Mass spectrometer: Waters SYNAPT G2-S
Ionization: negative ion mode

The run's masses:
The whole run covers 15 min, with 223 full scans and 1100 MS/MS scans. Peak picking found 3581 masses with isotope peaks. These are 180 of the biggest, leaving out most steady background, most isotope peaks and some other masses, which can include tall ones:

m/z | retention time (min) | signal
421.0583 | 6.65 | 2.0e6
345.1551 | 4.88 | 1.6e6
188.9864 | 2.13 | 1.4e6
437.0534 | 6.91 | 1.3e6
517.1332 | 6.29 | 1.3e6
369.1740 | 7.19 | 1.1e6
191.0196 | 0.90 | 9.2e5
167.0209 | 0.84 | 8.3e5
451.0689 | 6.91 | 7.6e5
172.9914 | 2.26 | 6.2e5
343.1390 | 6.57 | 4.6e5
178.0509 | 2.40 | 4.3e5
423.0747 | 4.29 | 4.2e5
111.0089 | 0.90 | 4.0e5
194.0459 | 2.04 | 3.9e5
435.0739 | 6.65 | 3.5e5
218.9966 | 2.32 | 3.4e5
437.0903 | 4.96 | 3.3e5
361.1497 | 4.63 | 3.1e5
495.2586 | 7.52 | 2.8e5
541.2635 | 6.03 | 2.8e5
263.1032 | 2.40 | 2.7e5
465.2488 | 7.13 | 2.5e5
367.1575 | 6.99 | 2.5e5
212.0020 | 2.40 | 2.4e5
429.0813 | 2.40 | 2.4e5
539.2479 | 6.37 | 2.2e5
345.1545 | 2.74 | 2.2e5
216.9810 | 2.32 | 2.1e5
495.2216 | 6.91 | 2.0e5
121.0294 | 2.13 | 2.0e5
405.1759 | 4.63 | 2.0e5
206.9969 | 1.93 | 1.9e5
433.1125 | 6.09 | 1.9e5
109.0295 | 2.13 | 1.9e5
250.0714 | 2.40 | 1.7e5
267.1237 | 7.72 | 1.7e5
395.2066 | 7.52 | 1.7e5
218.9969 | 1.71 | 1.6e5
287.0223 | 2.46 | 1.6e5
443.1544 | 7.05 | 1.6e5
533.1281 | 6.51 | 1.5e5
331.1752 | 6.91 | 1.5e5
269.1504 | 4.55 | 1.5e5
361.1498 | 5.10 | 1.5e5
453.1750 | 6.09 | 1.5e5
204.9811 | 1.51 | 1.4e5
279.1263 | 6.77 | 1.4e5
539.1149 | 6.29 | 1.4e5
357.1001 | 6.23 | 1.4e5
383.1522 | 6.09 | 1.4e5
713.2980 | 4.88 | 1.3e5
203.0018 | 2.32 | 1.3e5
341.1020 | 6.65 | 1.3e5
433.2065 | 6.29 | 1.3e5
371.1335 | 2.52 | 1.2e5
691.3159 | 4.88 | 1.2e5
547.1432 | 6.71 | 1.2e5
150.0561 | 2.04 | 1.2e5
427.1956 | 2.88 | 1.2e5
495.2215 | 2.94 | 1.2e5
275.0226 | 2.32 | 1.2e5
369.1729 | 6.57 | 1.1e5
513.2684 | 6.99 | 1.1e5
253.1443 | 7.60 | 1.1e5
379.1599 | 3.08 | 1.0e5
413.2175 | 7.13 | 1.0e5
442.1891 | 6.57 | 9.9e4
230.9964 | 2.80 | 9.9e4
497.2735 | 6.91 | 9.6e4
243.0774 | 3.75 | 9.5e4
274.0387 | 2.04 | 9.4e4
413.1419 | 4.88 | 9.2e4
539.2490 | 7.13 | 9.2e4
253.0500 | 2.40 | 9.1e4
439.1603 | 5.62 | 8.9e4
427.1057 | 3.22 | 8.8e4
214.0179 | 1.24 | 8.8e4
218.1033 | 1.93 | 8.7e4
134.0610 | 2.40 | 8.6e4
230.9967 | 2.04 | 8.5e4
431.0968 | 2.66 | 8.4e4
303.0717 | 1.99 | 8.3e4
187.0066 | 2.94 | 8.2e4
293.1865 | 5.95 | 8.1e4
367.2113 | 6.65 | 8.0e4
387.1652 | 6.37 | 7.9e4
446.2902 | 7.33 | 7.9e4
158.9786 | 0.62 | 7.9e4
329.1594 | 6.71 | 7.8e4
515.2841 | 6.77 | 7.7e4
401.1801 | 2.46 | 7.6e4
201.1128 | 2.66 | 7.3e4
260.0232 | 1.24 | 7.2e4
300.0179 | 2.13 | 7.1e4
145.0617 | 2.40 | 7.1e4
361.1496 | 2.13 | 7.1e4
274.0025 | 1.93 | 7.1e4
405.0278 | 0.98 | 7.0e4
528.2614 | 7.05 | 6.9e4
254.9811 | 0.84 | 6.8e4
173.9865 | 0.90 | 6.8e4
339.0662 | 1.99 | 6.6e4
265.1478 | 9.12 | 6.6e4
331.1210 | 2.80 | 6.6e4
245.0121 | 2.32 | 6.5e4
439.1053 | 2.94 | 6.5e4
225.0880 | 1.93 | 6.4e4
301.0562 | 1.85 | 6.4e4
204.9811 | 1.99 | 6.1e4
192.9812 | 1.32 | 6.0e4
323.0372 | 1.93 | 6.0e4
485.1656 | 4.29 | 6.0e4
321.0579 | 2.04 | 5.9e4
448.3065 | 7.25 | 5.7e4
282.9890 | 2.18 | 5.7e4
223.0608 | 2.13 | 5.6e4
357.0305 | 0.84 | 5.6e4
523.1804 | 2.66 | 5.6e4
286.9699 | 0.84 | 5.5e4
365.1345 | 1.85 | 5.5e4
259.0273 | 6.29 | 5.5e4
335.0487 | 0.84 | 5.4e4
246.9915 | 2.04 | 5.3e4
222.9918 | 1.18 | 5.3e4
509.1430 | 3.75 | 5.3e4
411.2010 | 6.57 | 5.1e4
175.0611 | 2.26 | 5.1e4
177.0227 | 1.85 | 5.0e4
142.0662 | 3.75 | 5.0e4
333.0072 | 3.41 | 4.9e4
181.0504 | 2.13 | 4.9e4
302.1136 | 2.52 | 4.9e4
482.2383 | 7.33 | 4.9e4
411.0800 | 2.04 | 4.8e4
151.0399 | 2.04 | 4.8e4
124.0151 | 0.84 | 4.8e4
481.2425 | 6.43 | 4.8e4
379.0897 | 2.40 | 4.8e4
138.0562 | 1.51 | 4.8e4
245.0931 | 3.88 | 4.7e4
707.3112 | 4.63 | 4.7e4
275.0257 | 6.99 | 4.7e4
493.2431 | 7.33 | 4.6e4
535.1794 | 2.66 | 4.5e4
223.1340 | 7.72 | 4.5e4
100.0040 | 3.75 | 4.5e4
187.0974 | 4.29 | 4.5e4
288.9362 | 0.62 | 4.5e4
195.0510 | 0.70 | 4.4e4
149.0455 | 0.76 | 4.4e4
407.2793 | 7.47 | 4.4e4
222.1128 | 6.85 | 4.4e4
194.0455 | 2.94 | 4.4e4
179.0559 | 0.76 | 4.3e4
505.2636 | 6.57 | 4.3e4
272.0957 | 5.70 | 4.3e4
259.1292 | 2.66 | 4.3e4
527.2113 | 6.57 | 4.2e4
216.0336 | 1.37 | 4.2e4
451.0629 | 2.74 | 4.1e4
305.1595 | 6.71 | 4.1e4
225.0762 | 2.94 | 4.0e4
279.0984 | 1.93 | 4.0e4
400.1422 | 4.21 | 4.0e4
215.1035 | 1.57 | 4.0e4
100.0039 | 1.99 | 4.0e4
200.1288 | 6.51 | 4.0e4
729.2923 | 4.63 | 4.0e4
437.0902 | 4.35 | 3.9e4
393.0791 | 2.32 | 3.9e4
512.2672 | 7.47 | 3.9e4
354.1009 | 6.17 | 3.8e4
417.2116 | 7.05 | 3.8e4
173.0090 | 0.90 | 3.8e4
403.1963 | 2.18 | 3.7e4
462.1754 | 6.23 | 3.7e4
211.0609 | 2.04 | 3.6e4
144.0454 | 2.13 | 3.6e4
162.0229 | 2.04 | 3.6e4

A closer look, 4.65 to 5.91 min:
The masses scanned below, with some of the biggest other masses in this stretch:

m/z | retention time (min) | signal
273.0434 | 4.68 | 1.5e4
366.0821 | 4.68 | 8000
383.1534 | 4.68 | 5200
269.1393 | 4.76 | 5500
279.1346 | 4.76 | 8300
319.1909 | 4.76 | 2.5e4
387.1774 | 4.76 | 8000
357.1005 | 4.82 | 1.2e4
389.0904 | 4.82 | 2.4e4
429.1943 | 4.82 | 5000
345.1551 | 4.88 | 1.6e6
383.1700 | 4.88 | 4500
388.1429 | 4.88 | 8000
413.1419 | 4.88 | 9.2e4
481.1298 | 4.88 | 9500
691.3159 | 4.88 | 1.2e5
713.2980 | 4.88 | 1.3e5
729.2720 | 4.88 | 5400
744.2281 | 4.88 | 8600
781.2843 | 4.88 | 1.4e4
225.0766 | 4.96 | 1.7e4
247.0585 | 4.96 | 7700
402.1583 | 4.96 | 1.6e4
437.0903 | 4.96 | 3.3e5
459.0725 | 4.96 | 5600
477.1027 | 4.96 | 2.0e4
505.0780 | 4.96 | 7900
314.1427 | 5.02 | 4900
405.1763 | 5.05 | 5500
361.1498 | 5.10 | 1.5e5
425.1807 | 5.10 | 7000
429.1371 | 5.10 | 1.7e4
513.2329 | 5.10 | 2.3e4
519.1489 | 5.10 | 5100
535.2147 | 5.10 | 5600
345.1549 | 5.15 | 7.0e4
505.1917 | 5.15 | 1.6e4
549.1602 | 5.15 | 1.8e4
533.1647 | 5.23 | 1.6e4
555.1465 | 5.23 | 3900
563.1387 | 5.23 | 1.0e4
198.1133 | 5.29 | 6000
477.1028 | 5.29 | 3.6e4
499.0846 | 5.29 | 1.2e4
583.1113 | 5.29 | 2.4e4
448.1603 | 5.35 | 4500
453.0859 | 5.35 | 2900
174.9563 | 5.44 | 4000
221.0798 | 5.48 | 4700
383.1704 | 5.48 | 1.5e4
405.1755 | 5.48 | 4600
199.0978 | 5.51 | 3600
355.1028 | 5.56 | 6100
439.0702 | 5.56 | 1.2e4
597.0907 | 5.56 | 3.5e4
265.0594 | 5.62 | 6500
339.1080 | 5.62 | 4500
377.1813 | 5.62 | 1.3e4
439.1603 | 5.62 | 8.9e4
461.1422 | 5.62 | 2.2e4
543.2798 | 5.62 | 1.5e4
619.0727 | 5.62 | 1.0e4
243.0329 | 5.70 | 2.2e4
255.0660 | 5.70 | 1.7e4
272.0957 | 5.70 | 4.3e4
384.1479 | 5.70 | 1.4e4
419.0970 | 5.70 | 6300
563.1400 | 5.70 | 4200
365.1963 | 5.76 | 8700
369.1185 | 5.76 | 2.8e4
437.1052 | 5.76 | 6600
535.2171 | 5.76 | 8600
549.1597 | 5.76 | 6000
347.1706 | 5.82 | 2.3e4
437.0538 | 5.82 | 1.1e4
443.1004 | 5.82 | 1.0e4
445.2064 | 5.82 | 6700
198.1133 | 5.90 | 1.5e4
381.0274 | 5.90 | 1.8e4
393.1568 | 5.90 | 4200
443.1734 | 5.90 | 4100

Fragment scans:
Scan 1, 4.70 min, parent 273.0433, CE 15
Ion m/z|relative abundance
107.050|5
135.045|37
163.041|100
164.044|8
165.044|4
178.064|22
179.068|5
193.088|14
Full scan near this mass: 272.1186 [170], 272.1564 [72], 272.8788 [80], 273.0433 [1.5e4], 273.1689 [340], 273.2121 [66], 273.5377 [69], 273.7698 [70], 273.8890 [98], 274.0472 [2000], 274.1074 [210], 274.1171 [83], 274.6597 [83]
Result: Likely formula C11H14O6S ([M-H]-, ion C11H13O6S-). Likely class: Organic sulfuric acids and derivatives.
Annotated peaks:
  107.050 C7H7O-
  135.045 C8H7O2-
  163.041 C9H7O3-
  193.088 C11H13O3- (SO3 lost)

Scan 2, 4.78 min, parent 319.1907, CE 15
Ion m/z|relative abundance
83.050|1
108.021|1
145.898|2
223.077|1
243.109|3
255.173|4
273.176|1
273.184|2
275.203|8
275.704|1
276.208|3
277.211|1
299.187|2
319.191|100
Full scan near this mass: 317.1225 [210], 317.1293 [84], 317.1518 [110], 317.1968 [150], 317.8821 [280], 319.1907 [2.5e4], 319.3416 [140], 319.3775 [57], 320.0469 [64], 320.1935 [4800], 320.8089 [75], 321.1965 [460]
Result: Ion formula C19H27O4-; adduct and structure open.

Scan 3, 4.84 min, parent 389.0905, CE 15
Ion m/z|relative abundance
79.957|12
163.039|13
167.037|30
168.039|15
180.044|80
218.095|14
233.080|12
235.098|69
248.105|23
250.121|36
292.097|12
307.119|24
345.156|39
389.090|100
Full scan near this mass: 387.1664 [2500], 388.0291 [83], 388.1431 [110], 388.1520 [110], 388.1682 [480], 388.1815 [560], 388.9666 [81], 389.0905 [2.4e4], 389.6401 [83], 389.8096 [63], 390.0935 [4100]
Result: Best ion formula, uncertain: C16H21O9S-.
Annotated peaks:
  163.039 C9H7O3-
  235.098 C13H15O4-
  307.119 C16H19O6- (H2O3S lost)
  389.090 C16H21O9S- (precursor)

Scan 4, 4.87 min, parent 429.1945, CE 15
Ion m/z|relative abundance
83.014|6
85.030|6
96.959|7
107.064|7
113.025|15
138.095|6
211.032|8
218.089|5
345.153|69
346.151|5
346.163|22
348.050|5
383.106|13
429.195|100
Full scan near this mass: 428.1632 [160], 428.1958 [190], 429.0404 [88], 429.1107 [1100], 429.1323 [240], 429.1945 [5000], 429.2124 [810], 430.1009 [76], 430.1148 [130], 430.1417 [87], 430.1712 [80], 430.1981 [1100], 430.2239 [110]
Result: No confident formula. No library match.

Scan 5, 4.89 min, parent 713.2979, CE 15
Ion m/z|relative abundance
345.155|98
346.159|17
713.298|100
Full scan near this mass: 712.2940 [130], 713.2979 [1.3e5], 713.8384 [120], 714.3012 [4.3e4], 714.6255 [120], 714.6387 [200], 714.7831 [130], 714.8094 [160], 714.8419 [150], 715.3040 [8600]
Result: Ranked ion formulas (unconfirmed): C29H49N2O18-, score 0.51. The first would be C29H50N2O18 as [M-H]-. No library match.

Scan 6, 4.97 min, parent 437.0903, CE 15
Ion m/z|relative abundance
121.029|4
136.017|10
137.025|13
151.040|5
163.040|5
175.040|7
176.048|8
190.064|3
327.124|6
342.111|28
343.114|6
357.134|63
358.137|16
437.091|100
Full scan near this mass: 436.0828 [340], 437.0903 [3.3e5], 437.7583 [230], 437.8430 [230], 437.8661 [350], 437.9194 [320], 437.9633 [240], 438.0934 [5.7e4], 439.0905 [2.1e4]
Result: Likely formula C20H22O9S ([M-H]-, ion C20H21O9S-).
Annotated peaks:
  121.029 C7H5O2-
  137.025 C7H5O3-
  151.040 C8H7O3-
  163.040 C9H7O3-
  175.040 C10H7O3-
  327.124 C19H19O5-
  357.134 C20H21O6- (SO3 lost)
  437.091 C20H21O9S- (precursor)
Ranked candidates for C20H22O9S [M-H]-:
  COc1cc(C2OCC3C(c4ccc(OS(=O)(=O)O)c(OC)c4)OCC23)ccc1O 0.18
  something else 0.82

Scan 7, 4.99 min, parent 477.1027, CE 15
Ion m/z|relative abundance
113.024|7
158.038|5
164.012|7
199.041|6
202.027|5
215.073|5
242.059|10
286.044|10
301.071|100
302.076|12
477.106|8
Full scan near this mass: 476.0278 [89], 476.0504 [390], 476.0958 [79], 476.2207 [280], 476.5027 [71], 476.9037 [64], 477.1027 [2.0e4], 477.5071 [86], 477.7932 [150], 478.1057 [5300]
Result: Likely formula C22H22O12 ([M-H]-, ion C22H21O12-).
Annotated peaks:
  113.024 C5H5O3-
  199.041 C12H7O3-
  215.073 C13H11O3-
  301.071 C16H13O6-
  477.106 C22H21O12- (precursor)
Ranked candidates for C22H22O12 [M-H]-:
  Hesperetin 7-O-glucuronide, COc1ccc(C2CC(=O)c3c(O)cc(OC4OC(C(=O)O)C(O)C(O)C4O)cc3O2)cc1O 0.10
  something else 0.90

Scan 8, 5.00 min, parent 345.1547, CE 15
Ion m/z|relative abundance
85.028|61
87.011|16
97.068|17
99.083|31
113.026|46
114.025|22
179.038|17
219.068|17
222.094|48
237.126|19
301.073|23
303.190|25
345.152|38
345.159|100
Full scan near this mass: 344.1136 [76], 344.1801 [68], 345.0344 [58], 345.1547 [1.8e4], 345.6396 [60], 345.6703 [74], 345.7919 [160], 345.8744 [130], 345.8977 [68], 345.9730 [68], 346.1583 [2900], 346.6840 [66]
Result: Best ion formula, uncertain: C16H25O8-.

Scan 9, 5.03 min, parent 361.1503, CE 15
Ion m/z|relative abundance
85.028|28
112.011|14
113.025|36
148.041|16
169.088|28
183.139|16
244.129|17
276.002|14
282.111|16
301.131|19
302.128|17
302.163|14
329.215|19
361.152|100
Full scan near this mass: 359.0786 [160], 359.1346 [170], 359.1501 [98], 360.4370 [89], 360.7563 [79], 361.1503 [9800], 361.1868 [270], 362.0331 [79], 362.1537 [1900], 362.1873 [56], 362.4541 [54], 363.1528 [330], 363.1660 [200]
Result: Precursor loses C2H4O2 to 301.131. No confident formula. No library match.

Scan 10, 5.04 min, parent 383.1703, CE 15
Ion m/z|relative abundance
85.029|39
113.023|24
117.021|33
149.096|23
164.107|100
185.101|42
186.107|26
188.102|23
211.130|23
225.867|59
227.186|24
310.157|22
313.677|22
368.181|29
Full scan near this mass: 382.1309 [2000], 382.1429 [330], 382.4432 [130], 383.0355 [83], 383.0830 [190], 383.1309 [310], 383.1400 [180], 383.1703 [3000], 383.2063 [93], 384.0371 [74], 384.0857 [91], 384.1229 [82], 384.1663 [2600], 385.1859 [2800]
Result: Best ion formula, uncertain: C19H27O8-. A better scan would help confirm this. Much of the strong signal is not assigned to this ion.

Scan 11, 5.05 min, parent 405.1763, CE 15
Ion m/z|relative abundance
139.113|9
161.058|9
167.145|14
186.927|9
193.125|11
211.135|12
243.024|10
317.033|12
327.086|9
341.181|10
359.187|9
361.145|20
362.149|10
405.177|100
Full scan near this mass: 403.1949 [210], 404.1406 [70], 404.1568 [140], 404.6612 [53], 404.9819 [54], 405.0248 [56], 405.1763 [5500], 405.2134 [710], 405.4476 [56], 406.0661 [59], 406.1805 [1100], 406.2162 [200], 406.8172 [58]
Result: Best ion formula, uncertain: C18H29O10-. A better scan would help confirm this.

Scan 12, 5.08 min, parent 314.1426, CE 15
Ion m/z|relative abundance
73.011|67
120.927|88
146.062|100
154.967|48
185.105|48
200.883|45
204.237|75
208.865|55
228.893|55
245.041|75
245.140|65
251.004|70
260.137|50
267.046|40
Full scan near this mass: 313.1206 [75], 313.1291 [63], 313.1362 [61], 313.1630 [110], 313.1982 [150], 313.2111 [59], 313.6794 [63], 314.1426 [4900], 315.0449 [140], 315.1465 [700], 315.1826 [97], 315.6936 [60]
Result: Best ion formula, uncertain: C15H24NO4S-. A better scan would help confirm this. Much of the strong signal is not assigned to this ion.

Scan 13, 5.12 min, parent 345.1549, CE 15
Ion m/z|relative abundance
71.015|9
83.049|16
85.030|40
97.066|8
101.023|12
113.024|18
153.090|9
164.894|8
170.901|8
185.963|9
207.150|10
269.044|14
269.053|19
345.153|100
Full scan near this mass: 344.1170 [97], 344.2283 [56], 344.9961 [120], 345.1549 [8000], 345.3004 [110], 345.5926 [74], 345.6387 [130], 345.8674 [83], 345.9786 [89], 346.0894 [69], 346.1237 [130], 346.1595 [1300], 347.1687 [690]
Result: Best ion formula, uncertain: C16H25O8-.

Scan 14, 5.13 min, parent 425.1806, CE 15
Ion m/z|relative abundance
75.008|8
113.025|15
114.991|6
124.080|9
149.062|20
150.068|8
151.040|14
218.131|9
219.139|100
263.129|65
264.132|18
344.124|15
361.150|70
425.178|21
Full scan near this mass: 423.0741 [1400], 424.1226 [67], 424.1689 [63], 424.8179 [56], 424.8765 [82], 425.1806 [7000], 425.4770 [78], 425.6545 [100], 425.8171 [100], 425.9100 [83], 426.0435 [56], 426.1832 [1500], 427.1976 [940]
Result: Best ion formula, uncertain: C21H29O9-.
Annotated peaks:
  75.008 C2H3O3-
  113.025 C5H5O3-
  149.062 C9H9O2-
  151.040 C8H7O3-
  219.139 C14H19O2-
  263.129 C15H19O4-
  361.150 C16H25O9- (C5H4 lost)
  425.178 C21H29O9- (precursor)

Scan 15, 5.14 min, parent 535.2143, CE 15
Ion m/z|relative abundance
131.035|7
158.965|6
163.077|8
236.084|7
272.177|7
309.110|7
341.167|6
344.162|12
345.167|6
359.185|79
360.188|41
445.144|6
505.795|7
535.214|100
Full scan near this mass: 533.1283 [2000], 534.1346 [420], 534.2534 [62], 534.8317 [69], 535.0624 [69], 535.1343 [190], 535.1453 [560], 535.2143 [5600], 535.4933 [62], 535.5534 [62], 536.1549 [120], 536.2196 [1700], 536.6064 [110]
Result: Precursor loses C6H8O6 to 359.185. No confident formula. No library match.

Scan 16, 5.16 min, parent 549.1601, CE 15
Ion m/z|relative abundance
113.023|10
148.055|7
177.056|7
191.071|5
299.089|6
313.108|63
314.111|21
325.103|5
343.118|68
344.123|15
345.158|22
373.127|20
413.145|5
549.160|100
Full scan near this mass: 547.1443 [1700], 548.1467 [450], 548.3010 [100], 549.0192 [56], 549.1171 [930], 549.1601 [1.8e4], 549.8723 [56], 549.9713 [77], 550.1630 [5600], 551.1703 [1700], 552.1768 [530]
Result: Best ion formula, uncertain: C26H29O13-.
Annotated peaks:
  113.023 C5H5O3-
  177.056 C10H9O3-
  191.071 C11H11O3-
  313.108 C18H17O5-
  343.118 C19H19O6-
  373.127 C20H21O7-
  413.145 C19H25O10-
  549.160 C26H29O13- (precursor)

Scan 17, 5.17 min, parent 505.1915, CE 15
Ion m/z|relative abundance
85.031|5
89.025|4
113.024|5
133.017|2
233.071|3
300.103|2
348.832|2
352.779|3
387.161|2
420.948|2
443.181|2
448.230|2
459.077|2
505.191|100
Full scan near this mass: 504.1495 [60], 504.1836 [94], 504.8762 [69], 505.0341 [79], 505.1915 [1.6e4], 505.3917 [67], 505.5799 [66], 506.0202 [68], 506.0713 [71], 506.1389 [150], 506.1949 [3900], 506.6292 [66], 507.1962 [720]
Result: Best ion formula, uncertain: C22H33O13-.

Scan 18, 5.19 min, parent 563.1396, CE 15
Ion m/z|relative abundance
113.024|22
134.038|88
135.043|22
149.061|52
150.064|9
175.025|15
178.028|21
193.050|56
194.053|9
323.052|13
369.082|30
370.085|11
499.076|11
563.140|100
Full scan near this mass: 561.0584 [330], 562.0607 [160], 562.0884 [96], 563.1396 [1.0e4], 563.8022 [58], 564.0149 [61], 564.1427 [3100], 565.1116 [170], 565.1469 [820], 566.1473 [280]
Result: Best ion formula, uncertain: C26H27O14-.
Annotated peaks:
  113.024 C5H5O3-
  149.061 C9H9O2-
  175.025 C6H7O6-
  193.050 C10H9O4-
  369.082 C16H17O10-
  563.140 C26H27O14- (precursor)

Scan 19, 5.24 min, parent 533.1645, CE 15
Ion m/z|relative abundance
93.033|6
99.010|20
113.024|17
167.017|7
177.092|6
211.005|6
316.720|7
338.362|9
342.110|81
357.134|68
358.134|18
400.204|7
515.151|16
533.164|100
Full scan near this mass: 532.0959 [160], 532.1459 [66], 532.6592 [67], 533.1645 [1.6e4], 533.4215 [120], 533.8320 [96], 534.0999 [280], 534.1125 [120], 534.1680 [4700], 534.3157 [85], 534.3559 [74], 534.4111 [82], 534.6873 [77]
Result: Likely formula C26H30O12 ([M-H]-, ion C26H29O12-).
Annotated peaks:
  93.033 C6H5O-
  99.010 C4H3O3-
  113.024 C5H5O3-
  177.092 C11H13O2-
  357.134 C20H21O6-
  533.164 C26H29O12- (precursor)

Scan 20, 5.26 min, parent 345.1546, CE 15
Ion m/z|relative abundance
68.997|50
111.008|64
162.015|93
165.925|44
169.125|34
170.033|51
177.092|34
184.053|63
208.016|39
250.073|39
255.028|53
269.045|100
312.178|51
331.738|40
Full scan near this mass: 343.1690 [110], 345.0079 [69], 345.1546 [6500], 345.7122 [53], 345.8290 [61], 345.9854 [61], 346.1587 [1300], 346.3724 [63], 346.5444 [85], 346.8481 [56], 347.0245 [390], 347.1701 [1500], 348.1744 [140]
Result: Best ion formula, uncertain: C16H25O8-. A better scan would help confirm this. Much of the strong signal is not assigned to this ion.

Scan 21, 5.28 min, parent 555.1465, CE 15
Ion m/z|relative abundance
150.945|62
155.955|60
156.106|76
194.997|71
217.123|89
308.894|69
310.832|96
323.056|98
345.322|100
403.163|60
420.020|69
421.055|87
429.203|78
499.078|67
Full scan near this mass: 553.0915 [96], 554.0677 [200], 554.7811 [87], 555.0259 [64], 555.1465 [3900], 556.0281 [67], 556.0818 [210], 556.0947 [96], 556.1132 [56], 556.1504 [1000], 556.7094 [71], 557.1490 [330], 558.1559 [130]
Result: Appears at about the same time as scan 19, and together they fit one molecule, C26H30O12, as [M-H]- there and [M+Na-2H]- here. The ion is then C26H28NaO12-.

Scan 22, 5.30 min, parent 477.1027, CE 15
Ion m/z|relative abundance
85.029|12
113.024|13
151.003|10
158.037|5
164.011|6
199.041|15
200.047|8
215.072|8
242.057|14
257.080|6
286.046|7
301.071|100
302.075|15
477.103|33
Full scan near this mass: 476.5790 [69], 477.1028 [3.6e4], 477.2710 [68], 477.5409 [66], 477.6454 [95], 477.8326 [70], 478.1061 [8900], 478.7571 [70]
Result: Likely formula C22H22O12 ([M-H]-, ion C22H21O12-). Likely class: Flavonoids.
Annotated peaks:
  85.029 C4H5O2-
  113.024 C5H5O3-
  199.041 C12H7O3-
  215.072 C13H11O3-
  257.080 C15H13O4-
  301.071 C16H13O6-
  477.103 C22H21O12- (precursor)
Ranked candidates for C22H22O12 [M-H]-:
  Hesperetin 7-O-glucuronide, COc1ccc(C2CC(=O)c3c(O)cc(OC4OC(C(=O)O)C(O)C(O)C4O)cc3O2)cc1O 0.10
  something else 0.90

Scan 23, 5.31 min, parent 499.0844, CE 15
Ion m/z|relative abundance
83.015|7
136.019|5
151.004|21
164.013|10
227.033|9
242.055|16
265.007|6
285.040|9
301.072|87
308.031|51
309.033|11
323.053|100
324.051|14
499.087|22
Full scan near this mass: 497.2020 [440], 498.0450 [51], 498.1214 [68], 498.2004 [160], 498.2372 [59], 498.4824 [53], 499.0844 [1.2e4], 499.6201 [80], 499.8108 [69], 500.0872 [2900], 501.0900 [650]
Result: Comes out with scan 22, and together they fit one molecule, C22H22O12, as [M-H]- there and [M+Na-2H]- here. That would make the ion C22H20NaO12-.
Annotated peaks:
  83.015 C4H3O2-
  323.053 C16H12NaO6-
  499.087 C22H20NaO12- (precursor)

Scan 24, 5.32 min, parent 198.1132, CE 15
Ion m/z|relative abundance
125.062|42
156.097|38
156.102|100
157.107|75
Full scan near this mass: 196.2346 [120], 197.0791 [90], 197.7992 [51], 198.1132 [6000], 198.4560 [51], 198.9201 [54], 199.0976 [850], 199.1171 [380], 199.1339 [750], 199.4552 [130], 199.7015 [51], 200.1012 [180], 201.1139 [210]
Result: Likely formula C10H17NO3 ([M-H]-, ion C10H16NO3-).
Annotated peaks:
  125.062 C7H9O2- (C3H7NO lost)
  156.102 C8H14NO2- (C2H2O lost)

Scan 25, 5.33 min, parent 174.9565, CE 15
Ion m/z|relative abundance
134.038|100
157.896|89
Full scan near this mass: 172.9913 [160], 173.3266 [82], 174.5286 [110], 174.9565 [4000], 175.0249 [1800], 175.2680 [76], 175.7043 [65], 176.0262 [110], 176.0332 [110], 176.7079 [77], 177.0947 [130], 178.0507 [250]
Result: Ion formula CH5O6P2-; adduct and structure open. A better scan would help confirm this. Much of the strong signal is not assigned to this ion.

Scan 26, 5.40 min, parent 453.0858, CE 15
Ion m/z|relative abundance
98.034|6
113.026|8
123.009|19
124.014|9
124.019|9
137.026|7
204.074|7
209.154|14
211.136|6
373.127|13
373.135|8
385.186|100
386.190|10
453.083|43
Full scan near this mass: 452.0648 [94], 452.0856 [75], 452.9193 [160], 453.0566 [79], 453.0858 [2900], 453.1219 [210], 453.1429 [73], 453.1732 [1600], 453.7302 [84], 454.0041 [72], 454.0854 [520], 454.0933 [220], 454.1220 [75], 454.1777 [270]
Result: Precursor loses SO3 to 373.127. No confident formula. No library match.

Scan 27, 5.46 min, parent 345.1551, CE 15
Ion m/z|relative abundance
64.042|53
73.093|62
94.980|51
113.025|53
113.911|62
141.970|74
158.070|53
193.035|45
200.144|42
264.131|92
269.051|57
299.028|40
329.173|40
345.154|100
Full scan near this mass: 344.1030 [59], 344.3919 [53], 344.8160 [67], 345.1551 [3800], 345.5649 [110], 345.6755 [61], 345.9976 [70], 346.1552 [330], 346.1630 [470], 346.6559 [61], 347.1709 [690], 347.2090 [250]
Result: Best ion formula, uncertain: C16H25O8-. A better scan would help confirm this. Much of the strong signal is not assigned to this ion.

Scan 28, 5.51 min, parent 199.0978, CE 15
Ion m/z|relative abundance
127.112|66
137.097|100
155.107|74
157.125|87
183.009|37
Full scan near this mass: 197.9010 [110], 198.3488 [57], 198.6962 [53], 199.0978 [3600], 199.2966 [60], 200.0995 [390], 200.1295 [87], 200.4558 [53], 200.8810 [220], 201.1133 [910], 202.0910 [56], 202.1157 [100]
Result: Likely formula C10H16O4 ([M-H]-, ion C10H15O4-).
Annotated peaks:
  127.112 C8H15O- (C2O3 lost)
  137.097 C9H13O- (CH2O3 lost)
  155.107 C9H15O2- (CO2 lost)
Ranked candidates for C10H16O4 [M-H]-:
  2,7-dimethyloct-4-enedioic acid, CC(CC=CCC(C)C(=O)O)C(=O)O 0.28
  something else 0.72

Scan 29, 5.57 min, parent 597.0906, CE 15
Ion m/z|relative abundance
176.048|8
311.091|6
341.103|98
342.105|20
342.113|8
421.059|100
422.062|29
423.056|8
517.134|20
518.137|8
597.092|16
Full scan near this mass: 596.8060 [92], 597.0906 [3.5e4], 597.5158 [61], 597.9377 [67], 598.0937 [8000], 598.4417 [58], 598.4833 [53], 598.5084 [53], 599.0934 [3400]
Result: Precursor loses SO3 to 517.134, C6H8O6 to 421.059. Ranked ion formulas (unconfirmed): C32H22O10P-, score 0.32. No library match.

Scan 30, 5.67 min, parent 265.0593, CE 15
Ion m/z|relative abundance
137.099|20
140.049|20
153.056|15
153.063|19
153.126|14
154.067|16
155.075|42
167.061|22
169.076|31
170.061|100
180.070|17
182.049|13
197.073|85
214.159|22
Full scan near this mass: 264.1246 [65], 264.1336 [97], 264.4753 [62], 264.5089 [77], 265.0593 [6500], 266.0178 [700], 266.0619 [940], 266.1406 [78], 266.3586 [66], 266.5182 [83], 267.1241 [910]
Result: Likely formula C13H12N2O3 ([M+Na-2H]-, ion C13H10N2NaO3-). This ion alone may not settle the call.
Annotated peaks:
  140.049 C8H7NNa-
  154.067 C11H8N-
  167.061 C11H7N2- (C2H3NaO3 lost)
  169.076 C11H9N2- (C2HNaO3 lost)
  170.061 C11H8NO- (C2H2NNaO2 lost)
  197.073 C12H9N2O- (CHNaO2 lost)

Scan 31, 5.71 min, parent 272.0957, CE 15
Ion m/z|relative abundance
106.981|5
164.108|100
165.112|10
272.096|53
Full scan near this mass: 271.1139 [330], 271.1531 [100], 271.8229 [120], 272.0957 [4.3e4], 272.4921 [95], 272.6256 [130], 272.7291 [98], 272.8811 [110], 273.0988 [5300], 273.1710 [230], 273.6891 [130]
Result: Likely formula C12H19NO4S ([M-H]-, ion C12H18NO4S-).
Annotated peaks:
  106.981 C2H3O3S-
  164.108 C10H14NO-
  272.096 C12H18NO4S- (precursor)

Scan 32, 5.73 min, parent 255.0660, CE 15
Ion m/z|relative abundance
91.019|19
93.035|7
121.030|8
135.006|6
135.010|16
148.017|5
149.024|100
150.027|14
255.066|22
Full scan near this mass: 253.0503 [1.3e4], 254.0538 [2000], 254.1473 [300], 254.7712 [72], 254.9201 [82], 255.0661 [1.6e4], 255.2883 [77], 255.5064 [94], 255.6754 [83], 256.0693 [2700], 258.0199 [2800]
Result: Level 3: C15H12O4 | [M-H]- | Dihydrodaidzein or isomer | c1cc2c(cc1O)OCC(c1ccc(O)cc1)C2=O. Compound class: Phenylpropanoids and polyketides / Isoflavonoids.
Annotated peaks:
  93.035 C6H5O-
  121.030 C7H5O2-
  149.024 C8H5O3-
  255.066 C15H11O4- (precursor)

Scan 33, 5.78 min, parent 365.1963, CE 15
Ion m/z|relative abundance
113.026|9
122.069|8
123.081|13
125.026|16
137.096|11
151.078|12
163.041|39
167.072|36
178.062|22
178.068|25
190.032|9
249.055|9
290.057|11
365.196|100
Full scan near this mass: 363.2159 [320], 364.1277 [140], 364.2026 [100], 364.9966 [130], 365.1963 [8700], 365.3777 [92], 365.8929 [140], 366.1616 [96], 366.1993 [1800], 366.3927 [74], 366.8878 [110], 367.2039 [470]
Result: Best ion formula, uncertain: C20H29O6-.
Annotated peaks:
  123.081 C8H11O-
  125.026 C6H5O3-
  137.096 C9H13O-
  151.078 C9H11O2-
  163.041 C9H7O3-
  167.072 C9H11O3-
  365.196 C20H29O6- (precursor)

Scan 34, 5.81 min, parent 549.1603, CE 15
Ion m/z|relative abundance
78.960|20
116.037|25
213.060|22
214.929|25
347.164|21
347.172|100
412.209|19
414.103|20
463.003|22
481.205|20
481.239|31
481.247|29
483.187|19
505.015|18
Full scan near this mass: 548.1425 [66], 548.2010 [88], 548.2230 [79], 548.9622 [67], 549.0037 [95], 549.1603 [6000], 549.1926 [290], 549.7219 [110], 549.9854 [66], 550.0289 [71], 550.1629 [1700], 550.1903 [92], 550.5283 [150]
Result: Best ion formula, uncertain: C26H29O13-. This ion alone may not settle the call. Much of the strong signal is not assigned to this ion.

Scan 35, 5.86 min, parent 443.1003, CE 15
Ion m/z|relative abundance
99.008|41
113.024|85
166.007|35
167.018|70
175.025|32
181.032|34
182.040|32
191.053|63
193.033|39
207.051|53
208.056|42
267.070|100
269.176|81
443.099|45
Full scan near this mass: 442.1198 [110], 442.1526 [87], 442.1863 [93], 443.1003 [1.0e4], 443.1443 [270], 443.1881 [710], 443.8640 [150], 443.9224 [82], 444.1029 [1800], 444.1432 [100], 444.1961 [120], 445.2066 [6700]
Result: Precursor loses C6H8O6 to 267.070. No confident formula. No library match.

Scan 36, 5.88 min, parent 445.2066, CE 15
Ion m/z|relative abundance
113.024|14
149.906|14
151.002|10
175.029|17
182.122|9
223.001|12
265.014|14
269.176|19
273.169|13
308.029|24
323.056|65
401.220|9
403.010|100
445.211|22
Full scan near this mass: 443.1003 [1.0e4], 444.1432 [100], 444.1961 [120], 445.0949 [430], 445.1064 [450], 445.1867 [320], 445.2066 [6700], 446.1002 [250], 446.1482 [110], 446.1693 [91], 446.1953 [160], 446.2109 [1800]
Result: Best ion formula, uncertain: C21H33O10-. A better scan would help confirm this. Much of the strong signal is not assigned to this ion.

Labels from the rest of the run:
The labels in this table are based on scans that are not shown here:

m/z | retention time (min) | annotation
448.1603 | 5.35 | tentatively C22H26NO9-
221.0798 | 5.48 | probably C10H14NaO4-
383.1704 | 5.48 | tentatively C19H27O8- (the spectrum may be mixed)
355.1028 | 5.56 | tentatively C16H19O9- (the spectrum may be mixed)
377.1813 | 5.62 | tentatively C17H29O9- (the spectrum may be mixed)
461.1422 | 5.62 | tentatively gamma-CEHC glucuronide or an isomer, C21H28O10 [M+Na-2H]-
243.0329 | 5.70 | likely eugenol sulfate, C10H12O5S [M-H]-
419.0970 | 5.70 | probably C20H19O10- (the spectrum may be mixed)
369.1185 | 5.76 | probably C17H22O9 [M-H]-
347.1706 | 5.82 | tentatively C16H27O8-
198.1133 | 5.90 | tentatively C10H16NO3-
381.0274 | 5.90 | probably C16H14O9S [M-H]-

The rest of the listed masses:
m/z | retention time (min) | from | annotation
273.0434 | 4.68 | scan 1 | probably C11H14O6S [M-H]-
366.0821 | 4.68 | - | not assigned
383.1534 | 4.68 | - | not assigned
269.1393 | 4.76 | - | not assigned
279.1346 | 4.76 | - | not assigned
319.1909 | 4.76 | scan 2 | probably C19H27O4-
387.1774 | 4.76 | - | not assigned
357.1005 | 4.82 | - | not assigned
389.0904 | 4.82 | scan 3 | tentatively C16H21O9S-
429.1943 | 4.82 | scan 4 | not assigned
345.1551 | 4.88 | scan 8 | tentatively C16H25O8-, which with 413.1419, 691.3159 and 713.2980 fits [M-H]- of C16H26O8
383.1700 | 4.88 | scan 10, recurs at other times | tentatively C19H27O8- (the spectrum may be mixed) (perhaps background, or a peak's tail)
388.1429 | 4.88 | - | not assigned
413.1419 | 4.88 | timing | probably [M-H+HCOONa]- of the molecule that gives 345.1551 (tentatively C16H26O8)
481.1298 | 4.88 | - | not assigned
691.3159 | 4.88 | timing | probably [2M-H]- of the molecule that gives 345.1551 (tentatively C16H26O8)
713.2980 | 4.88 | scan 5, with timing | probably [2M+Na-2H]- of the molecule that gives 345.1551 (tentatively C16H26O8)
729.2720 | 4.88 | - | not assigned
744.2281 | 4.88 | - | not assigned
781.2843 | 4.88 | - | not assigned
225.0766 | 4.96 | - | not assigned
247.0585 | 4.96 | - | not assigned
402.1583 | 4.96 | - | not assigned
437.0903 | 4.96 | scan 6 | probably C20H22O9S [M-H]-
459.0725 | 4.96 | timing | probably [M+Na-2H]- of the molecule that gives 437.0903 (C20H22O9S)
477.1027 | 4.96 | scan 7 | probably C22H22O12 [M-H]-
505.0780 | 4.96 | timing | probably [M-H+HCOONa]- of the molecule that gives 437.0903 (C20H22O9S)
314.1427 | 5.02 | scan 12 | tentatively C15H24NO4S- (the spectrum may be mixed)
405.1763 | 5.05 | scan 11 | tentatively C18H29O10-
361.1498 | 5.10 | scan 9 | not assigned
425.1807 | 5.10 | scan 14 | tentatively C21H29O9-
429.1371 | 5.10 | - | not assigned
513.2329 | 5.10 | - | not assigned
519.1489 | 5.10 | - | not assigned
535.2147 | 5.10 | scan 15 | not assigned
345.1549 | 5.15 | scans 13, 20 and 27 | tentatively C16H25O8-
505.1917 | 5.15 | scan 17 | tentatively C22H33O13-
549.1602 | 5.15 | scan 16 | tentatively C26H29O13-
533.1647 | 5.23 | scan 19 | probably C26H30O12 [M-H]-
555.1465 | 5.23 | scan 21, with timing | probably [M+Na-2H]- of the molecule that gives 533.1647 (C26H30O12)
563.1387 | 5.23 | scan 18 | tentatively C26H27O14-
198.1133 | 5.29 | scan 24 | probably C10H17NO3 [M-H]-
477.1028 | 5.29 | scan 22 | probably C22H22O12 [M-H]-
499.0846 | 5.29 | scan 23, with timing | probably [M+Na-2H]- of the molecule that gives 477.1028 (C22H22O12)
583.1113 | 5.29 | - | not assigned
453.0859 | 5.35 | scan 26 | not assigned
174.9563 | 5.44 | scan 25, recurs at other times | probably CH5O6P2- (the spectrum may be mixed) (perhaps background, or a peak's tail)
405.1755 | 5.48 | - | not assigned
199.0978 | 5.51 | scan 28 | probably C10H16O4 [M-H]-
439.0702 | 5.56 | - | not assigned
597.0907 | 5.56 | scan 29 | not assigned
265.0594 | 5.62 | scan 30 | probably C13H12N2O3 [M+Na-2H]-
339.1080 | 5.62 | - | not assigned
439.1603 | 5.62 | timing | probably [M-H]- of the molecule that gives 461.1422 (tentatively gamma-CEHC glucuronide or an isomer)
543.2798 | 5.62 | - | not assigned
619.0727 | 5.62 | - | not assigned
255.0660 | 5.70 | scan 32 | tentatively Dihydrodaidzein or an isomer, C15H12O4 [M-H]-
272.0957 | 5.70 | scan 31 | probably C12H19NO4S [M-H]-
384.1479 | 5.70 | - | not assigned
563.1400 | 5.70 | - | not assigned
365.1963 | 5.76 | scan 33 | tentatively C20H29O6-
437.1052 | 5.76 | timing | probably [M-H+HCOONa]- of the molecule that gives 369.1185 (C17H22O9)
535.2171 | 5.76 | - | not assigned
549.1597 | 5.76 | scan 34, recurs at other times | tentatively C26H29O13- (the spectrum may be mixed) (perhaps background, or a peak's tail)
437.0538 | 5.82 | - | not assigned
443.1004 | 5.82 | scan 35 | not assigned
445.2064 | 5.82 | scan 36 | tentatively C21H33O10- (the spectrum may be mixed)
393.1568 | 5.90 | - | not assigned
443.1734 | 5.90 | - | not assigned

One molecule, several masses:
- At 4.88 min, 4 masses probably come from one molecule, C16H26O8: 345.1551 [M-H]-, 413.1419 [M-H+HCOONa]-, 691.3159 [2M-H]- and 713.2980 [2M+Na-2H]-.
- At 4.96 min, 3 masses probably come from one molecule, C20H22O9S: 437.0903 [M-H]-, 459.0725 [M+Na-2H]- and 505.0780 [M-H+HCOONa]-.
- At 5.23 min, 2 masses probably come from one molecule, C26H30O12: 533.1647 [M-H]- and 555.1465 [M+Na-2H]-.
- At 5.29 min, 2 masses probably come from one molecule, C22H22O12: 477.1028 [M-H]- and 499.0846 [M+Na-2H]-.
- At 5.62 min, 2 masses probably come from one molecule, tentatively gamma-CEHC glucuronide or an isomer (C21H28O10): 461.1422 [M+Na-2H]- and 439.1603 [M-H]-.
- At 5.76 min, 2 masses probably come from one molecule, C17H22O9: 369.1185 [M-H]- and 437.1052 [M-H+HCOONa]-.